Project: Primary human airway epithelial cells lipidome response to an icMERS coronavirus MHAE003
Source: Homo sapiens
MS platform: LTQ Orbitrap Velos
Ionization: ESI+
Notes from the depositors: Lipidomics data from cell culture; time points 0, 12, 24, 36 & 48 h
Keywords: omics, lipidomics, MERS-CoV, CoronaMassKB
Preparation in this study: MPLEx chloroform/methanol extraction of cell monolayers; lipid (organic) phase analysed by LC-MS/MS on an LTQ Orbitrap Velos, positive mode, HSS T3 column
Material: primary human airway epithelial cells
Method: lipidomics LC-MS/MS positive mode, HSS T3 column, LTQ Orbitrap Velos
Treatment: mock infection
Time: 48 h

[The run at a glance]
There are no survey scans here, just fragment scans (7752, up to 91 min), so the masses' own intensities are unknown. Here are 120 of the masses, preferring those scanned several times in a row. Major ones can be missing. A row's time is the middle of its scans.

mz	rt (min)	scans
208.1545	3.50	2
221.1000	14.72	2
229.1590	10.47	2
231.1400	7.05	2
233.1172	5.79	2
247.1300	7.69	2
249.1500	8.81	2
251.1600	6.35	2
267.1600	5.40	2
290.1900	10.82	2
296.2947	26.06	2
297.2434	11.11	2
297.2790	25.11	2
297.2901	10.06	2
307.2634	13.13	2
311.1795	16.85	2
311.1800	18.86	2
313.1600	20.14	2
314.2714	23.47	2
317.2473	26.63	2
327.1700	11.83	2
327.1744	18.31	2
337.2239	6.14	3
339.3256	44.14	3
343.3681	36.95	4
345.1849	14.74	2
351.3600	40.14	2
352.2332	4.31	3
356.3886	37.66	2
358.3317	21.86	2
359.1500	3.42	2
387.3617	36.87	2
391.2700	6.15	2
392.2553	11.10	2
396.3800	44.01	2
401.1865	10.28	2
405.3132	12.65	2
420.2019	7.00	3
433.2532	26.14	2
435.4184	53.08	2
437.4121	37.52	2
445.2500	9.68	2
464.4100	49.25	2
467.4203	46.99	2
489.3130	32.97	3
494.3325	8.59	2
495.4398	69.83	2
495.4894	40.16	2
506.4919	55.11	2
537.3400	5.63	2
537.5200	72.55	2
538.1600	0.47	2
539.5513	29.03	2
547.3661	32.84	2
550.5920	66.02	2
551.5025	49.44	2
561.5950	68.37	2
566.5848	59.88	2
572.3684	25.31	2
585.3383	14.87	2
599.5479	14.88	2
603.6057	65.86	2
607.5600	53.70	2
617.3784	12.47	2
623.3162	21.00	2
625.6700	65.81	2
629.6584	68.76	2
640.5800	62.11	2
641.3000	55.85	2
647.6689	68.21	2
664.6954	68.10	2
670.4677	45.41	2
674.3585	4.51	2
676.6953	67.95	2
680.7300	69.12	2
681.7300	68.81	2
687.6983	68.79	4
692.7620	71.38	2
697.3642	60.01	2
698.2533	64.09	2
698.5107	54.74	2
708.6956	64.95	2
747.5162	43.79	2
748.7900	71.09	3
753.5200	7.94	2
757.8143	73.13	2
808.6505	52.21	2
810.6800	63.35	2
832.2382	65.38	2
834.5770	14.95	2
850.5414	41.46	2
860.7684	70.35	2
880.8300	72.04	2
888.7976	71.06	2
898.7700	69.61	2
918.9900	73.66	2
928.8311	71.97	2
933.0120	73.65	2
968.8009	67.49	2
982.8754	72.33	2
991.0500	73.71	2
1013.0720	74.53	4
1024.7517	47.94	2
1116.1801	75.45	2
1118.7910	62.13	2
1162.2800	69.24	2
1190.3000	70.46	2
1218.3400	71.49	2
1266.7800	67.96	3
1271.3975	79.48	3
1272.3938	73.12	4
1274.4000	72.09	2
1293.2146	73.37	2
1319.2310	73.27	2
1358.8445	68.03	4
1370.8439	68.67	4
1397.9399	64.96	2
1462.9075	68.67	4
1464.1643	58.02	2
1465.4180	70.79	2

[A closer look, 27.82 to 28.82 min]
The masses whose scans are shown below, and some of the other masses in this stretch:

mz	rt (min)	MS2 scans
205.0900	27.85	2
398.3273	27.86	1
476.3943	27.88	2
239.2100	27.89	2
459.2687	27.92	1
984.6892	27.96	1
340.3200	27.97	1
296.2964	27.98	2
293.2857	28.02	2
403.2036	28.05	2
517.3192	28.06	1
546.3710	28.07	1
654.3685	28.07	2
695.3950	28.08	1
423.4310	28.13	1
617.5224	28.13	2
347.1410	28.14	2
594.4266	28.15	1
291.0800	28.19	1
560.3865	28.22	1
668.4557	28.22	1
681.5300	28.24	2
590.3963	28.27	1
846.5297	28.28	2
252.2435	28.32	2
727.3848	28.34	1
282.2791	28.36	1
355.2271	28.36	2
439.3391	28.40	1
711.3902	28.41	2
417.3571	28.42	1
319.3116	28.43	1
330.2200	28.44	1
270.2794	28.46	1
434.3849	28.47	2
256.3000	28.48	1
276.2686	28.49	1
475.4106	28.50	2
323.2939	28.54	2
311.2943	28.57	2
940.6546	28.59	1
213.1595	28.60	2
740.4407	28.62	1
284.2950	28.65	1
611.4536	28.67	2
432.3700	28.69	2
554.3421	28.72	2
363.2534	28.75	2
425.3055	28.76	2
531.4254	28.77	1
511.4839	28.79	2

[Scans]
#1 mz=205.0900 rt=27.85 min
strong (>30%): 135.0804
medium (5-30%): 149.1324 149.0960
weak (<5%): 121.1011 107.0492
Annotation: Tentative formulas, best first: C9H17O3S+ 0.11.

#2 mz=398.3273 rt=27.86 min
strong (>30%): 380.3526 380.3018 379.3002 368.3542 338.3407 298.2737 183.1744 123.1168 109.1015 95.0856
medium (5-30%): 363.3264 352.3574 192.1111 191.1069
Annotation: Low-mass fragments fit 123.1168 C9H15+, 109.1015 C8H13+, 95.0856 C7H11+.

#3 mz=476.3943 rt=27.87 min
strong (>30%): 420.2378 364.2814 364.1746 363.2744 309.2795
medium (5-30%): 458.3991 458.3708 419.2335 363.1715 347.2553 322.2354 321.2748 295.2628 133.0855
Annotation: Tentative composition C26H54NO6+. A better scan would help confirm this.

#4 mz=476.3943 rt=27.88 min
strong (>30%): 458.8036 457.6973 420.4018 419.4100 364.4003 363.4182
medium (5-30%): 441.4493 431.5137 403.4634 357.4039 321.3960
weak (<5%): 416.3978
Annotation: Tentative composition C26H54NO6+. A better scan would help confirm this. Some main peaks are unassigned, so the spectrum may be mixed.

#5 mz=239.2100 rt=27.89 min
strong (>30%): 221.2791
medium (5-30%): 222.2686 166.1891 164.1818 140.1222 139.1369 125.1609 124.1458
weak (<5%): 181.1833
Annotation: The ion is C14H27N2O+. A better scan would help confirm this. Some main peaks are unassigned, so the spectrum may be mixed.

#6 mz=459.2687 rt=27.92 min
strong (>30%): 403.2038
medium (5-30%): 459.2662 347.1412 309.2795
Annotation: Tentative composition C27H40O4P+.
Annotated peaks: 347.1412 = C19H24O4P+ (loss of C8H16); 403.2038 = C23H32O4P+ (loss of C4H8); 459.2662 = C27H40O4P+ precursor

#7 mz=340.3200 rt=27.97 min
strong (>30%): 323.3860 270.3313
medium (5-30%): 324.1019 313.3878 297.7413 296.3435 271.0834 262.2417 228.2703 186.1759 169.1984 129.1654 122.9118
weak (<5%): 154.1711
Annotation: Tentative composition C21H42NO2+. A better scan would help confirm this. Some main peaks are unassigned, so the spectrum may be mixed.

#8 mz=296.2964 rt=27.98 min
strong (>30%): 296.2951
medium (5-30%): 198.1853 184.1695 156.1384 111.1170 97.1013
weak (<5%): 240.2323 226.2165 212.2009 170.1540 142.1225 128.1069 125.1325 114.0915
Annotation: Likely formula C19H37NO ([M+H]+, ion C19H38NO+).
Annotated peaks: 97.1013 = C7H13+ (loss of C12H25NO); 111.1170 = C8H15+ (loss of C11H23NO); 114.0915 = C6H12NO+ (loss of C13H26); 125.1325 = C9H17+ (loss of C10H21NO); 128.1069 = C7H14NO+ (loss of C12H24); 142.1225 = C8H16NO+ (loss of C11H22); 156.1384 = C9H18NO+ (loss of C10H20); 170.1540 = C10H20NO+ (loss of C9H18); 184.1695 = C11H22NO+ (loss of C8H16); 198.1853 = C12H24NO+ (loss of C7H14); 212.2009 = C13H26NO+ (loss of C6H12); 226.2165 = C14H28NO+ (loss of C5H10); 240.2323 = C15H30NO+ (loss of C4H8); 296.2951 = C19H38NO+ precursor

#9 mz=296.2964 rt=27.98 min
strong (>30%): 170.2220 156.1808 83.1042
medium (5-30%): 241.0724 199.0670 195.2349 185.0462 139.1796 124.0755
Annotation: The ion is C19H38NO+. A better scan would help confirm this. Some main peaks are unassigned, so the spectrum may be mixed.

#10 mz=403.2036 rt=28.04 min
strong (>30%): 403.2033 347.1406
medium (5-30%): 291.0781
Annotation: Tentative composition C23H32O4P+.
Structure candidates for C23H31O4P [M+H]+, most likely first: Cc1cc2c(c(C(C)(C)C)c1)OP(=O)(O)Oc1c(cc(C)cc1C(C)(C)C)C2 (0.20); not listed (0.80)
Annotated peaks: 291.0781 = C15H16O4P+ (loss of C8H16); 347.1406 = C19H24O4P+ (loss of C4H8); 403.2033 = C23H32O4P+ precursor

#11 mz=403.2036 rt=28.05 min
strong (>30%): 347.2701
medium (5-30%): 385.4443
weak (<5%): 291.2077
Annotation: Tentative composition C23H32O4P+. A better scan would help confirm this. Some main peaks are unassigned, so the spectrum may be mixed.

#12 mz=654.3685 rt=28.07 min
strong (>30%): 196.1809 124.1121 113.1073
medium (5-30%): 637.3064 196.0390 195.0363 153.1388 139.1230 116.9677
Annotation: Low-mass fragments fit 153.1388 C9H17N2+, 139.1230 C8H15N2+, 124.1121 C8H14N+, 113.1073 C6H13N2+.

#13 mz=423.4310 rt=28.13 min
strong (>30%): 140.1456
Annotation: Tentative composition C27H55N2O+. A better scan would help confirm this. Some main peaks are unassigned, so the spectrum may be mixed.

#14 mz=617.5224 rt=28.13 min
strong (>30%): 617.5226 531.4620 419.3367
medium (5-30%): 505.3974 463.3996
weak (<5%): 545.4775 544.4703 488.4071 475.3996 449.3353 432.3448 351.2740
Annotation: Reads as inorganic or metal-containing ion. A better scan would help confirm this.

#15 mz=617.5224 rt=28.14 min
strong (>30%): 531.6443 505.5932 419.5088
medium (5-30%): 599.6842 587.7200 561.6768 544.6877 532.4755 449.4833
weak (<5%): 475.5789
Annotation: Reads as inorganic or metal-containing ion. A better scan would help confirm this.

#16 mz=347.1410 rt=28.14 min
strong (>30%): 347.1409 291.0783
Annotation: Losses from the precursor: C4H8 to 291.0783. Tentative formulas, best first: C18H23N2O3S+ 0.15.

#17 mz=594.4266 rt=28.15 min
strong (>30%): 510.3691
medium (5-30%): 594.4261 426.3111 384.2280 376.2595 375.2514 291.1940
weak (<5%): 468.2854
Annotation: Tentative formulas, best first: C36H56N3O4+ 0.29.

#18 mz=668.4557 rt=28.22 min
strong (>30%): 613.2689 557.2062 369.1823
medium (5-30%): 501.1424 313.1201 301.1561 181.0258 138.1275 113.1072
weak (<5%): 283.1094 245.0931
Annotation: Low-mass fragments fit 138.1275 C9H16N+, 113.1072 C6H13N2+.

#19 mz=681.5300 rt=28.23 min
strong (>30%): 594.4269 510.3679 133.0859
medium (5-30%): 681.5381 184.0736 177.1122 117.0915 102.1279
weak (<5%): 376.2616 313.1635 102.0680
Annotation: Low-mass fragments fit 117.0915 C6H13O2+, 102.1279 C6H16N+. Tentative formulas, best first: C37H75N2NaO5P+ 0.09.

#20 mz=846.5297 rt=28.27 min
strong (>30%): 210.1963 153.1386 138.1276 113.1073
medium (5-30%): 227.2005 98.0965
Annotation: Low-mass fragments fit 153.1386 C9H17N2+, 138.1276 C9H16N+, 113.1073 C6H13N2+, 98.0965 C6H12N+.

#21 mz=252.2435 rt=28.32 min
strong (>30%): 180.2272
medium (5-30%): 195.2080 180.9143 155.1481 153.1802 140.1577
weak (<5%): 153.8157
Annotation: The ion is C15H30N3+. A better scan would help confirm this. Some main peaks are unassigned, so the spectrum may be mixed.

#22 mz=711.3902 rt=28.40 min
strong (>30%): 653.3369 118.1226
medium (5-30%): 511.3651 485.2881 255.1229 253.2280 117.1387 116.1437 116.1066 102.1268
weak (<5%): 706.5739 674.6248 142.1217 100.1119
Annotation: Low-mass fragments fit 118.1226 C6H16NO+, 117.1387 C6H17N2+, 116.1437 C7H18N+, 102.1268 C6H16N+.

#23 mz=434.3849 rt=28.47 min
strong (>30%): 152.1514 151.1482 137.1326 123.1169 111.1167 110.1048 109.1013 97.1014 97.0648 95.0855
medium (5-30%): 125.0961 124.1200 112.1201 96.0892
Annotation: Low-mass fragments fit 151.1482 C11H19+, 137.1326 C10H17+, 123.1169 C9H15+, 111.1167 C8H15+, 109.1013 C8H13+, 97.1014 C7H13+, 95.0855 C7H11+.

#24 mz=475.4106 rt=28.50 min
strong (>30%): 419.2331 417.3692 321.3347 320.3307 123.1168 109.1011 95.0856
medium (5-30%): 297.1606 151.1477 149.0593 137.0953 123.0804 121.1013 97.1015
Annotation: Low-mass fragments fit 151.1477 C11H19+, 123.1168 C9H15+, 121.1013 C9H13+, 109.1011 C8H13+, 97.1015 C7H13+, 95.0856 C7H11+.

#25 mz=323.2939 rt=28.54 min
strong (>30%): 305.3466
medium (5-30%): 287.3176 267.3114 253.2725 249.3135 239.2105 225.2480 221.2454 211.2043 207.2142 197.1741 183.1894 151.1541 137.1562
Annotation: The ion is C21H39O2+. A better scan would help confirm this. Some main peaks are unassigned, so the spectrum may be mixed.

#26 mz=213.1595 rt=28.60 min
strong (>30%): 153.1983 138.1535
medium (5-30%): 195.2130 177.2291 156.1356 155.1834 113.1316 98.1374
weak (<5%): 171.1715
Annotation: The ion is C11H21N2O2+. A better scan would help confirm this. Some main peaks are unassigned, so the spectrum may be mixed.

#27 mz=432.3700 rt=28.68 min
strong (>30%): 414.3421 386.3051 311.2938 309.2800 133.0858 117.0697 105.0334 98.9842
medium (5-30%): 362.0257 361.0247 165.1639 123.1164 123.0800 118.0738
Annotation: Tentative composition C24H50NO5+. A better scan would help confirm this.
Annotated peaks: 105.0334 = C7H5O+; 117.0697 = C9H9+; 123.0800 = C8H11O+; 123.1164 = C9H15+; 165.1639 = C12H21+; 311.2938 = C20H39O2+ (loss of C4H11NO3)

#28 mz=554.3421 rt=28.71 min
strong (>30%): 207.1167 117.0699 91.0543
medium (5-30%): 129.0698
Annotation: Low-mass fragments fit 129.0698 C10H9+, 117.0699 C9H9+, 91.0543 C7H7+. Tentative formulas, best first: C26H53NO9P+ 0.24.

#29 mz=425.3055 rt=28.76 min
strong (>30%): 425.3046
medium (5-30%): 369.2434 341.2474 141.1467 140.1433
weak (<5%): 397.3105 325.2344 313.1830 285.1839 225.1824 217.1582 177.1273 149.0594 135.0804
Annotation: Losses from the precursor: CO to 397.3105, C4H8 to 369.2434. Low-mass fragments fit 140.1433 C9H18N+.

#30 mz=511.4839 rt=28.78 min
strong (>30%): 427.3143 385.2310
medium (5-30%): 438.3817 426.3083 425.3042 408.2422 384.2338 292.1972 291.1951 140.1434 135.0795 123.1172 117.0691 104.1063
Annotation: Low-mass fragments fit 140.1434 C9H18N+, 123.1172 C9H15+, 117.0691 C9H9+, 104.1063 C5H14NO+.

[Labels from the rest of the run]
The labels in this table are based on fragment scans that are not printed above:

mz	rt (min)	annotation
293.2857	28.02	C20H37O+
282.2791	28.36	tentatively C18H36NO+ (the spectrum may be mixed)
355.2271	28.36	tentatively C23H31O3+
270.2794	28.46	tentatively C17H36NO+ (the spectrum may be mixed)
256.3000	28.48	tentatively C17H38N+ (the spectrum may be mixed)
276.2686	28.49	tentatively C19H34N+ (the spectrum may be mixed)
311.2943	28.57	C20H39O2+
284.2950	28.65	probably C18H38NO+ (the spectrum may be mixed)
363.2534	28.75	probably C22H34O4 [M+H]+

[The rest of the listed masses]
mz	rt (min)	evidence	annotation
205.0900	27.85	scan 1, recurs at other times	unlabelled (perhaps background, or a peak's tail)
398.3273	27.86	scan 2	unlabelled
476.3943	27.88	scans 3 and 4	tentatively C26H54NO6+
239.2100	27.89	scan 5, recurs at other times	probably C14H27N2O+ (the spectrum may be mixed) (perhaps background, or a peak's tail)
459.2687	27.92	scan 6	tentatively C27H40O4P+
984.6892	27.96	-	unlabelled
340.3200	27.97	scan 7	tentatively C21H42NO2+ (the spectrum may be mixed)
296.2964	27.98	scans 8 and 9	probably C19H37NO [M+H]+
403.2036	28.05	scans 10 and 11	tentatively C23H32O4P+
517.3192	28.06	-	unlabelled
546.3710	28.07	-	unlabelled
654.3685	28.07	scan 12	unlabelled
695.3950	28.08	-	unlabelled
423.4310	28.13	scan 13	tentatively C27H55N2O+ (the spectrum may be mixed)
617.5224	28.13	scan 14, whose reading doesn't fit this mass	unlabelled
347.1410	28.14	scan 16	unlabelled
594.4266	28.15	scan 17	unlabelled
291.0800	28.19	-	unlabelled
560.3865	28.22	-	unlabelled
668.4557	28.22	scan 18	unlabelled
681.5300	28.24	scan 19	unlabelled
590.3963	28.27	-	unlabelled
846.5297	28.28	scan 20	unlabelled
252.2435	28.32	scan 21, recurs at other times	probably C15H30N3+ (the spectrum may be mixed) (perhaps background, or a peak's tail)
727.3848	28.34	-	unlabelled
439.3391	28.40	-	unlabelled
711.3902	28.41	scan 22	unlabelled
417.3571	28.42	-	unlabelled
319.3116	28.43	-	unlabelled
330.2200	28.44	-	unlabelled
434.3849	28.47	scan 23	unlabelled
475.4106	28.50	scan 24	unlabelled
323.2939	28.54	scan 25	probably C21H39O2+ (the spectrum may be mixed)
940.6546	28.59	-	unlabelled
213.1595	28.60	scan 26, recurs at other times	probably C11H21N2O2+ (the spectrum may be mixed) (perhaps background, or a peak's tail)
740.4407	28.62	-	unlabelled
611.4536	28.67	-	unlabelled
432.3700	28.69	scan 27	tentatively C24H50NO5+
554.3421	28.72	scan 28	unlabelled
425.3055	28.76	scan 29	unlabelled
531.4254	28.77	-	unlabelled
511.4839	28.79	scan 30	unlabelled